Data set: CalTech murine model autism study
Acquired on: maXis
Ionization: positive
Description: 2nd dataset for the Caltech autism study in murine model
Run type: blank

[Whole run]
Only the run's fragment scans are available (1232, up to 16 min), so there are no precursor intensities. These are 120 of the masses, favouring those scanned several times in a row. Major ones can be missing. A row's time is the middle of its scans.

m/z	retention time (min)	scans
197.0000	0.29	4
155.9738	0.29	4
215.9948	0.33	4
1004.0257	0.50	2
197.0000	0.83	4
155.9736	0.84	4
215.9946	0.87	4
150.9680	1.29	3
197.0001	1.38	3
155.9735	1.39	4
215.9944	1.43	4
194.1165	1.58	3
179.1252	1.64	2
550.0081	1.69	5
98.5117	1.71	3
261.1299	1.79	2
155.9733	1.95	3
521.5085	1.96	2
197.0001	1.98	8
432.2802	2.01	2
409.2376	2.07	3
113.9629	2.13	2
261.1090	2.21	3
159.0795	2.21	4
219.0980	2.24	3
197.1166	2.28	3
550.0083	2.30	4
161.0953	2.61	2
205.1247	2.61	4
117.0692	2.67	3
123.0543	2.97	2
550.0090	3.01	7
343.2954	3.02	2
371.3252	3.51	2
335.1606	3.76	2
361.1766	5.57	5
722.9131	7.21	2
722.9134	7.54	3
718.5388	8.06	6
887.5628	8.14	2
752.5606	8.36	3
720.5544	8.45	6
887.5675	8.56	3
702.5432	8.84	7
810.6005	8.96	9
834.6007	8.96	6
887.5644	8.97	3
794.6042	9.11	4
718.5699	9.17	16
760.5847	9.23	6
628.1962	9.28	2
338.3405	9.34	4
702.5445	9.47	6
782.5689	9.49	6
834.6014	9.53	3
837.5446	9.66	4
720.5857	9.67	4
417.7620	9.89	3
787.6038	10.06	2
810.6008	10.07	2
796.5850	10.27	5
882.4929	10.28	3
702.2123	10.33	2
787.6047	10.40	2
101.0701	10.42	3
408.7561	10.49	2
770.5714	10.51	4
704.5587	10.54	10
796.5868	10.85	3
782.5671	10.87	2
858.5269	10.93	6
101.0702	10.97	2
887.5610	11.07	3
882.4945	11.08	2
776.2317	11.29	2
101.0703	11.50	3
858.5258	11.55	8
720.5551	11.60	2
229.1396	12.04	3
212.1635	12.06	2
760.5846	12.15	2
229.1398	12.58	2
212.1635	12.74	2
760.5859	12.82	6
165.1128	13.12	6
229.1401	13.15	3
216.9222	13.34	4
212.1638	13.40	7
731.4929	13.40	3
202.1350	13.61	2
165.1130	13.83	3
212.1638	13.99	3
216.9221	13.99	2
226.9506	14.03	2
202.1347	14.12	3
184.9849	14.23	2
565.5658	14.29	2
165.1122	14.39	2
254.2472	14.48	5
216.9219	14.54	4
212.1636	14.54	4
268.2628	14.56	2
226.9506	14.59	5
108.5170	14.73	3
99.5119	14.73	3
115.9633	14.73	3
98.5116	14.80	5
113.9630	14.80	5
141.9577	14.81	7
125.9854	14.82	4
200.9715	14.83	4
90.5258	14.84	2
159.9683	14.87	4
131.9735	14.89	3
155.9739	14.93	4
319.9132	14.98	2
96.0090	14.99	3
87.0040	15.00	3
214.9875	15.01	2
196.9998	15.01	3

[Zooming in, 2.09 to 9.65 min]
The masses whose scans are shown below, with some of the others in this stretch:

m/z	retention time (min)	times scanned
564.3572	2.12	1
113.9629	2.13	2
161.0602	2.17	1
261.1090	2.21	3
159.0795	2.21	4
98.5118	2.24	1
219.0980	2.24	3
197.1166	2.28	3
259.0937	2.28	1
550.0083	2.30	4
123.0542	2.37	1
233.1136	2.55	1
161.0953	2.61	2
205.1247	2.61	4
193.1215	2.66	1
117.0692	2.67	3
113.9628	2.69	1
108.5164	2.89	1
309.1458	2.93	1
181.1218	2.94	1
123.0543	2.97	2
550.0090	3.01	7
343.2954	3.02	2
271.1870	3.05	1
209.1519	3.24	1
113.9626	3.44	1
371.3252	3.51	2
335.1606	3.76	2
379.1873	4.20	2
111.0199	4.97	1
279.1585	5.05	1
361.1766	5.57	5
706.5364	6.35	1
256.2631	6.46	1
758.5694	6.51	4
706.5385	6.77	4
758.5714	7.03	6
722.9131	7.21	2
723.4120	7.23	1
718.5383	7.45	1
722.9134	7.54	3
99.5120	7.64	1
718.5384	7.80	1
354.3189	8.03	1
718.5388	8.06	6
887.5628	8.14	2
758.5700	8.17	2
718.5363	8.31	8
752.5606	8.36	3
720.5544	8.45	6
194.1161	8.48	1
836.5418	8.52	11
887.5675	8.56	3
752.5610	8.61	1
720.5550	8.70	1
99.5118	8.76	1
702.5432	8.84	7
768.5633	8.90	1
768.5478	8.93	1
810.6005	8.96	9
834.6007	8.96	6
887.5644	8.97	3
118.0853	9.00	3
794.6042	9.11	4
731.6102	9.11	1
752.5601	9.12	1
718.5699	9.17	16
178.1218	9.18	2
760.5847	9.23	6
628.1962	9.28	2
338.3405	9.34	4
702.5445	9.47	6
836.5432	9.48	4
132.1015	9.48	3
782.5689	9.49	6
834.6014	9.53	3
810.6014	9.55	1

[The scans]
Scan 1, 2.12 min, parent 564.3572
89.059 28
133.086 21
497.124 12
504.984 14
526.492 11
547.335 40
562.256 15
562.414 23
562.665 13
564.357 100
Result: [M+NH4]+ of C24H50O13, probably dodecaethylene glycol, OCCOCCOCCOCCOCCOCCOCCOCCOCCOCCOCCOCCO.

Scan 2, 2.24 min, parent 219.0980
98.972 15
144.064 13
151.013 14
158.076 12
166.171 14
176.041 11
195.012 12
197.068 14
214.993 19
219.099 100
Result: Best ion formula, uncertain: C11H16NaO3+. A better scan would help confirm this.

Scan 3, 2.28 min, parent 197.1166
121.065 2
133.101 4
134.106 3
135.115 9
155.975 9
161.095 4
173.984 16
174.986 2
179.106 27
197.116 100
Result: [M+H]+ of C11H16O3, probably Loliolide, CC1(C)CC(O)CC2(C)OC(=O)C=C12.
Chance of each structure for C11H16O3 [M+H]+: Loliolide, CC1(C)CC(O)CC2(C)OC(=O)C=C12 (83%); none of these (17%)
Peak assignments: 121.065 C8H9O+ loss of C3H8O2; 133.101 C10H13+ loss of CH2O2 + H2O; 135.115 C10H15+ loss of CH2O3; 161.095 C11H13O+ loss of 2 H2O; 179.106 C11H15O2+ loss of H2O; 197.116 C11H17O3+ (precursor)

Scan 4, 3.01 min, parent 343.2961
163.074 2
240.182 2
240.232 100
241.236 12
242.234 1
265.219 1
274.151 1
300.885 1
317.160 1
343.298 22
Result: The ion is C19H39N2O3+. Class: Carboxylic acids and derivatives.
Peak assignments: 240.232 C15H30NO+ loss of C4H9NO2; 343.298 C19H39N2O3+ (precursor)

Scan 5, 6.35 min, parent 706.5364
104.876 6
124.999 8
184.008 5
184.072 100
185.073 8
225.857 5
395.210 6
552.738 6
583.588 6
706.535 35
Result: PC 30:0, C38H76NO8P, [M+H]+; phosphatidylcholine by its class-specific fragments.
Peak assignments: 124.999 C2H6O4P+; 184.072 C5H15NO4P+; 706.535 C38H77NO8P+ (precursor)

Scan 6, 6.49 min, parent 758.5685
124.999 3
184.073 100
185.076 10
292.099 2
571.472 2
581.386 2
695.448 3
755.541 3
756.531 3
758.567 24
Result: Fragments are those of a phosphatidylcholine. Mass fits PC 34:2, C42H80NO8P, as [M+H]+. Only the total of carbons and double bonds is known.
Peak assignments: 184.073 C5H15NO4P+; 758.567 C42H81NO8P+ (precursor)

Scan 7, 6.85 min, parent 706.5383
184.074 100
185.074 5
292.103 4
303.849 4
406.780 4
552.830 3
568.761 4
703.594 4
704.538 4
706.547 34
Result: Lipid: PC 30:0 (C38H76NO8P, [M+H]+).
Peak assignments: 184.074 C5H15NO4P+

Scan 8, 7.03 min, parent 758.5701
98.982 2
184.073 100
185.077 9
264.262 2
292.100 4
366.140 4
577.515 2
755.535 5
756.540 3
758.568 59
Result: phosphatidylcholine; PC 34:2; C42H80NO8P; [M+H]+.
Peak assignments: 184.073 C5H15NO4P+; 758.568 C42H81NO8P+ (precursor)

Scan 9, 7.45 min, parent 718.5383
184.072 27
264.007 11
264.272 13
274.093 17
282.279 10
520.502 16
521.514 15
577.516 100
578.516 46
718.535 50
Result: The ion is C39H77NO8P+. Class: Glycerophospholipids.
Peak assignments: 184.072 C5H15NO4P+; 282.279 C18H36NO+; 577.516 C37H69O4+ loss of C2H8NO4P; 578.516 C36H68NO4+ loss of C3H9O4P; 718.535 C39H77NO8P+ (precursor)

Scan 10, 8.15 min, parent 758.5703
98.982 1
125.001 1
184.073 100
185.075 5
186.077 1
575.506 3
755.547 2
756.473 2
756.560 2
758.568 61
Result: Level 3: PC 34:2 | C42H80NO8P | [M+H]+.
Peak assignments: 184.073 C5H15NO4P+

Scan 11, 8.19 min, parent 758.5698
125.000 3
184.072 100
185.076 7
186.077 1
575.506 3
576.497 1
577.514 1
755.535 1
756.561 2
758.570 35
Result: PC 34:2, C42H80NO8P, [M+H]+; phosphatidylcholine by its class-specific fragments.
Peak assignments: 184.072 C5H15NO4P+; 758.570 C42H81NO8P+ (precursor)

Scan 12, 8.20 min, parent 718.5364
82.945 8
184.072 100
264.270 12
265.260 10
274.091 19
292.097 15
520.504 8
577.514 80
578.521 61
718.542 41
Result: The ion is C39H77NO8P+. Class: Glycerophospholipids.
Peak assignments: 184.072 C5H15NO4P+; 264.270 C18H34N+; 520.504 C34H66NO2+ loss of C5H11O6P; 718.542 C39H77NO8P+ (precursor)

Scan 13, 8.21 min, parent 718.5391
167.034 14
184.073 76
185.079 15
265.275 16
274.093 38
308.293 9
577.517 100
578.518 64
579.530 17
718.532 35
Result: The ion is C39H77NO8P+. Class: Glycerophospholipids.
Peak assignments: 167.034 C8H7O4+; 184.073 C5H15NO4P+; 308.293 C20H38NO+; 577.517 C37H69O4+ loss of C2H8NO4P; 718.532 C39H77NO8P+ (precursor)

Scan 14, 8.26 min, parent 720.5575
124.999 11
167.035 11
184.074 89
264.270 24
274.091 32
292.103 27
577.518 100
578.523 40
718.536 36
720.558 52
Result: Level 3: PC 31:0 | C39H78NO8P | [M+H]+.
Peak assignments: 124.999 C2H6O4P+; 167.035 C8H7O4+; 264.270 C18H34N+; 577.518 C37H69O4+; 720.558 C39H79NO8P+ (precursor)

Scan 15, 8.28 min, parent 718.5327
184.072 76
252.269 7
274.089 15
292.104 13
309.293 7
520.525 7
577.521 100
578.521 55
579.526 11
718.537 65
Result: The ion is C39H77NO8P+. Class: Glycerophospholipids.
Peak assignments: 184.072 C5H15NO4P+; 252.269 C17H34N+; 577.521 C37H69O4+ loss of C2H8NO4P; 718.537 C39H77NO8P+ (precursor)

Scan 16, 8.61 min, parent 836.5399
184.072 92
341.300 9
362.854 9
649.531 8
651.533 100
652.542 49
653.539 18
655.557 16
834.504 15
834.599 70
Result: Fragments are those of a phosphatidylserine. Mass fits PS 40:6, C46H78NO10P, as [M+H]+. Sum composition; the individual chains are not resolved.
Peak assignments: 649.531 C40H74O4P+ loss of C6H5NO6; 652.542 C39H75NO4P+ loss of C7H4O6

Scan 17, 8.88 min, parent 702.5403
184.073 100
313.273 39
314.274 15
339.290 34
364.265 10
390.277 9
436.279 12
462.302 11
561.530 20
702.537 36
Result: Best ion formula, uncertain: C39H77NO7P+. Class: Glycerophospholipids.
Peak assignments: 184.073 C5H15NO4P+; 313.273 C19H37O3+; 339.290 C21H39O3+; 364.265 C25H34NO+; 390.277 C20H41NO4P+; 436.279 C21H43NO6P+; 702.537 C39H77NO7P+ (precursor)

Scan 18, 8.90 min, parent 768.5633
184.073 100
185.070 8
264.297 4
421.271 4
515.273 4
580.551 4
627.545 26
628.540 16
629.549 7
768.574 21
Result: Best ion formula, uncertain: C42H79N3O7P+.
Peak assignments: 184.073 C5H15NO4P+; 627.545 C40H71N2O3+ loss of C2H8NO4P

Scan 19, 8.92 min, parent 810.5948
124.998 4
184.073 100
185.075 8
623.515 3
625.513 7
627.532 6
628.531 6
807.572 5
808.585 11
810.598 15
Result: Likely formula C46H84NO8P ([M+H]+, ion C46H85NO8P+). Class: Glycerophospholipids.
Peak assignments: 184.073 C5H15NO4P+; 627.532 C41H71O4+ loss of C5H14NO4P; 628.531 C40H70NO4+ loss of C6H15O4P; 810.598 C46H85NO8P+ (precursor)

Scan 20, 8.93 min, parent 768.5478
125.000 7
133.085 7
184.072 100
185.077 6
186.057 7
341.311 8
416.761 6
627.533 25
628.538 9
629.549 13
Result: Best ion formula, uncertain: C43H79NO8P+. Class: Glycerophospholipids.
Peak assignments: 125.000 C2H6O4P+; 184.072 C5H15NO4P+; 627.533 C41H71O4+ loss of C2H8NO4P; 629.549 C41H73O4+ loss of C2H6NO4P

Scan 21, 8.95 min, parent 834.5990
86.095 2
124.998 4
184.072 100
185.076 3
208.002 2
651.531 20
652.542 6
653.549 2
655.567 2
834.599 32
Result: Level 3: PC 40:6 | C48H84NO8P | [M+H]+.
Peak assignments: 184.072 C5H15NO4P+; 834.599 C48H85NO8P+ (precursor)

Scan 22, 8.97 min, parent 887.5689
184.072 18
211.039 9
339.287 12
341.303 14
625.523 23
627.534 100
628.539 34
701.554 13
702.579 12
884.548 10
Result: Likely the lipid PI 38:4 (C47H83O13P, [M+H]+). A better scan would help confirm this.
Peak assignments: 211.039 C13H7O3+; 339.287 C21H39O3+; 341.303 C21H41O3+; 625.523 C41H69O4+; 627.534 C41H71O4+; 701.554 C40H77O9+ loss of C7H7O4P

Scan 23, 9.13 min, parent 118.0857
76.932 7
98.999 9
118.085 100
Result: Best ion formula, uncertain: C5H12NO2+. A better scan would help confirm this.

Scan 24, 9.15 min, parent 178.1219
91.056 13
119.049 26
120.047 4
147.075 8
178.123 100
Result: The ion is C11H16NO+. A better scan would help confirm this.
Peak assignments: 119.049 C8H7O+ loss of C3H9N; 178.123 C11H16NO+ (precursor)

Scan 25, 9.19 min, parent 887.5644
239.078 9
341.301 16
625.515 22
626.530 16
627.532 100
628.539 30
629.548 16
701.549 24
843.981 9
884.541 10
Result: Likely the lipid PI 38:4 (C47H83O13P, [M+H]+).
Peak assignments: 627.532 C41H71O4+; 629.548 C41H73O4+

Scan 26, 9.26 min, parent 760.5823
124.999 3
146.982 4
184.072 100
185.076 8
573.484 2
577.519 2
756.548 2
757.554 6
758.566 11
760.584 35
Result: Likely formula C42H82NO8P ([M+H]+, ion C42H83NO8P+). Class: Glycerophospholipids.
Peak assignments: 184.072 C5H15NO4P+; 760.584 C42H83NO8P+ (precursor)

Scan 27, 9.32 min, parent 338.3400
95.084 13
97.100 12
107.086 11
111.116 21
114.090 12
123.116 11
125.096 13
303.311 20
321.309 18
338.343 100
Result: Best ion formula, uncertain: C22H44NO+.

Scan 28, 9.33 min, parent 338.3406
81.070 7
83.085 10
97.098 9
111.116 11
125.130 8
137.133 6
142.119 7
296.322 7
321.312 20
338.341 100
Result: Tentatively the lipid FA 22:1 amide (C22H43NO, [M+H]+).

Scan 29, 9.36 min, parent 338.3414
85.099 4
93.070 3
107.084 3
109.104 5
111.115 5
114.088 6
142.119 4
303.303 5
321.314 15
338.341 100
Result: Tentatively the lipid FA 22:1 amide (C22H43NO, [M+H]+).

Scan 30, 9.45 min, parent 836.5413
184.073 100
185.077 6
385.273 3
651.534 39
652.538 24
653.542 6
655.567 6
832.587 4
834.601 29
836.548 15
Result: Likely formula C46H78NO10P ([M+H]+, ion C46H79NO10P+). Class: Glycerophospholipids.
Peak assignments: 184.073 C5H15NO4P+; 655.567 C43H75O4+ loss of C3H4NO6P; 836.548 C46H79NO10P+ (precursor)

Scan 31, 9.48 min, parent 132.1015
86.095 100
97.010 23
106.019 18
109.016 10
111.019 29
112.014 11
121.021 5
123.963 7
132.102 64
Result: [M+H]+ of C6H13NO2; a weak lead is Leucine, CC(C)CC(N)C(=O)O or something close to it. A better scan would help confirm this.
Peak assignments: 86.095 C5H12N+ loss of CH2O2; 132.102 C6H14NO2+ (precursor)

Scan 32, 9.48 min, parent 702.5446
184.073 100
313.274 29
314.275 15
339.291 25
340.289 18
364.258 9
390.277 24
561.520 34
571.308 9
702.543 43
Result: Best ion formula, uncertain: C39H77NO7P+. Class: Glycerophospholipids.
Peak assignments: 184.073 C5H15NO4P+; 313.274 C19H37O3+; 364.258 C18H39NO4P+; 390.277 C20H41NO4P+; 561.520 C37H69O3+ loss of C2H8NO4P; 702.543 C39H77NO7P+ (precursor)

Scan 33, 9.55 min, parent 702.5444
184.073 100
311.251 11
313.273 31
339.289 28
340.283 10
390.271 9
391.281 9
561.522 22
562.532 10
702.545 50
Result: Best ion formula, uncertain: C39H77NO7P+.
Peak assignments: 184.073 C5H15NO4P+; 313.273 C19H37O3+; 339.289 C21H39O3+; 340.283 C20H38NO3+; 561.522 C37H69O3+ loss of C2H8NO4P; 562.532 C33H73NO3P+ loss of C6H4O4; 702.545 C39H77NO7P+ (precursor)

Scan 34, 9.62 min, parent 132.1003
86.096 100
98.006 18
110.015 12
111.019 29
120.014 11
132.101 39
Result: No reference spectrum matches. No confident formula. Neutral losses: CH2O2 to 86.096.

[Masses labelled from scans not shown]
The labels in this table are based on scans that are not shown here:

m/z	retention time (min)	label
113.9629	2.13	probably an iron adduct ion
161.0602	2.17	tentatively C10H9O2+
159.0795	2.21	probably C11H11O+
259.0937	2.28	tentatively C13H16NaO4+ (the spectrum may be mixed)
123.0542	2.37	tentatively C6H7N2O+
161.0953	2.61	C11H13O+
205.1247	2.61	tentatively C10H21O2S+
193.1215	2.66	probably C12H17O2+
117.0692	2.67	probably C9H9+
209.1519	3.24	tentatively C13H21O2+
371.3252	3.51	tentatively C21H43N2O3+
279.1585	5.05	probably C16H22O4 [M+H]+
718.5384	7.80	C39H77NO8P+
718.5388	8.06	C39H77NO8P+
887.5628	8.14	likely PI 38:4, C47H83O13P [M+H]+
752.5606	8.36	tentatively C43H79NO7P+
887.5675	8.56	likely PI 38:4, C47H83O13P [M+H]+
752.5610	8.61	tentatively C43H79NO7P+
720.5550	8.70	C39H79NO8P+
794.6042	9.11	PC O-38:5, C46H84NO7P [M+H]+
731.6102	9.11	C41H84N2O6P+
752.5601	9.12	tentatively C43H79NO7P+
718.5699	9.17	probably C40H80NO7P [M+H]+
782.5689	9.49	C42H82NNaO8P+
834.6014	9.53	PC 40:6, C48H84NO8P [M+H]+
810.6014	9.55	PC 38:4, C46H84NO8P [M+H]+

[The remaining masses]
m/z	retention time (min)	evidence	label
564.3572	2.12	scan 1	likely dodecaethylene glycol, C24H50O13 [M+NH4]+, usually a lab contaminant
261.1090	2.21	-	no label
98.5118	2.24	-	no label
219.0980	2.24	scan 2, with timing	probably [M+Na]+ of the molecule that gives 197.1166 (likely Loliolide)
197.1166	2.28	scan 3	likely Loliolide, C11H16O3 [M+H]+
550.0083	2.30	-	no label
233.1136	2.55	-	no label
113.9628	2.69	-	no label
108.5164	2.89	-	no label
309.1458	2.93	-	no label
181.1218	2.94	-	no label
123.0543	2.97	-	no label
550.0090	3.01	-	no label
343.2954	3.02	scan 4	C19H39N2O3+
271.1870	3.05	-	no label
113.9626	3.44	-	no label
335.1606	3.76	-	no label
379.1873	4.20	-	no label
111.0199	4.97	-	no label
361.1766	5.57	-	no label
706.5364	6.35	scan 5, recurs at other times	PC 30:0, C38H76NO8P [M+H]+ (perhaps background, or a peak's tail)
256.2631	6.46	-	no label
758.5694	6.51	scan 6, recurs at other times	PC 34:2, C42H80NO8P [M+H]+ (perhaps background, or a peak's tail)
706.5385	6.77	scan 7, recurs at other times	PC 30:0, C38H76NO8P [M+H]+ (perhaps background, or a peak's tail)
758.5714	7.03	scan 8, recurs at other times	PC 34:2, C42H80NO8P [M+H]+ (perhaps background, or a peak's tail)
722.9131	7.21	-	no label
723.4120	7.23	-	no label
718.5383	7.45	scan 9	C39H77NO8P+
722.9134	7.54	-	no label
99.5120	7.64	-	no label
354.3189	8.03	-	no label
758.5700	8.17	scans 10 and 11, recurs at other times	PC 34:2, C42H80NO8P [M+H]+ (perhaps background, or a peak's tail)
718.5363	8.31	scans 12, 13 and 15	C39H77NO8P+
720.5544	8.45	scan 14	PC 31:0, C39H78NO8P [M+H]+
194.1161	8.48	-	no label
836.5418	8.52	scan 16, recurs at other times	PS 40:6, C46H78NO10P [M+H]+ (perhaps background, or a peak's tail)
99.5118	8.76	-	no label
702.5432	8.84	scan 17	tentatively C39H77NO7P+
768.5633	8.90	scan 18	tentatively C42H79N3O7P+
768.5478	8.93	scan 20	tentatively C43H79NO8P+
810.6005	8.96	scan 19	probably C46H84NO8P [M+H]+
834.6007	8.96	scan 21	PC 40:6, C48H84NO8P [M+H]+
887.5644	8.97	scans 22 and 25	likely PI 38:4, C47H83O13P [M+H]+
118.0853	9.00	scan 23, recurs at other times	tentatively C5H12NO2+ (perhaps background, or a peak's tail)
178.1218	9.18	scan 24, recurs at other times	probably C11H16NO+ (perhaps background, or a peak's tail)
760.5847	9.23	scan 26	probably C42H82NO8P [M+H]+
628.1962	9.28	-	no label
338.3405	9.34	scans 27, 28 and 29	tentatively FA 22:1 amide, C22H43NO [M+H]+, usually a lab contaminant
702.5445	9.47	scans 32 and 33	tentatively C39H77NO7P+
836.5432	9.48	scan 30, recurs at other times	probably C46H78NO10P [M+H]+ (perhaps background, or a peak's tail)
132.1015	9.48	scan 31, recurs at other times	tentatively Leucine or an isomer, C6H13NO2 [M+H]+ (perhaps background, or a peak's tail)

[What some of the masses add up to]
- At 2.28 min, 2 masses probably come from one molecule, likely Loliolide (C11H16O3): 197.1166 [M+H]+ and 219.0980 [M+Na]+.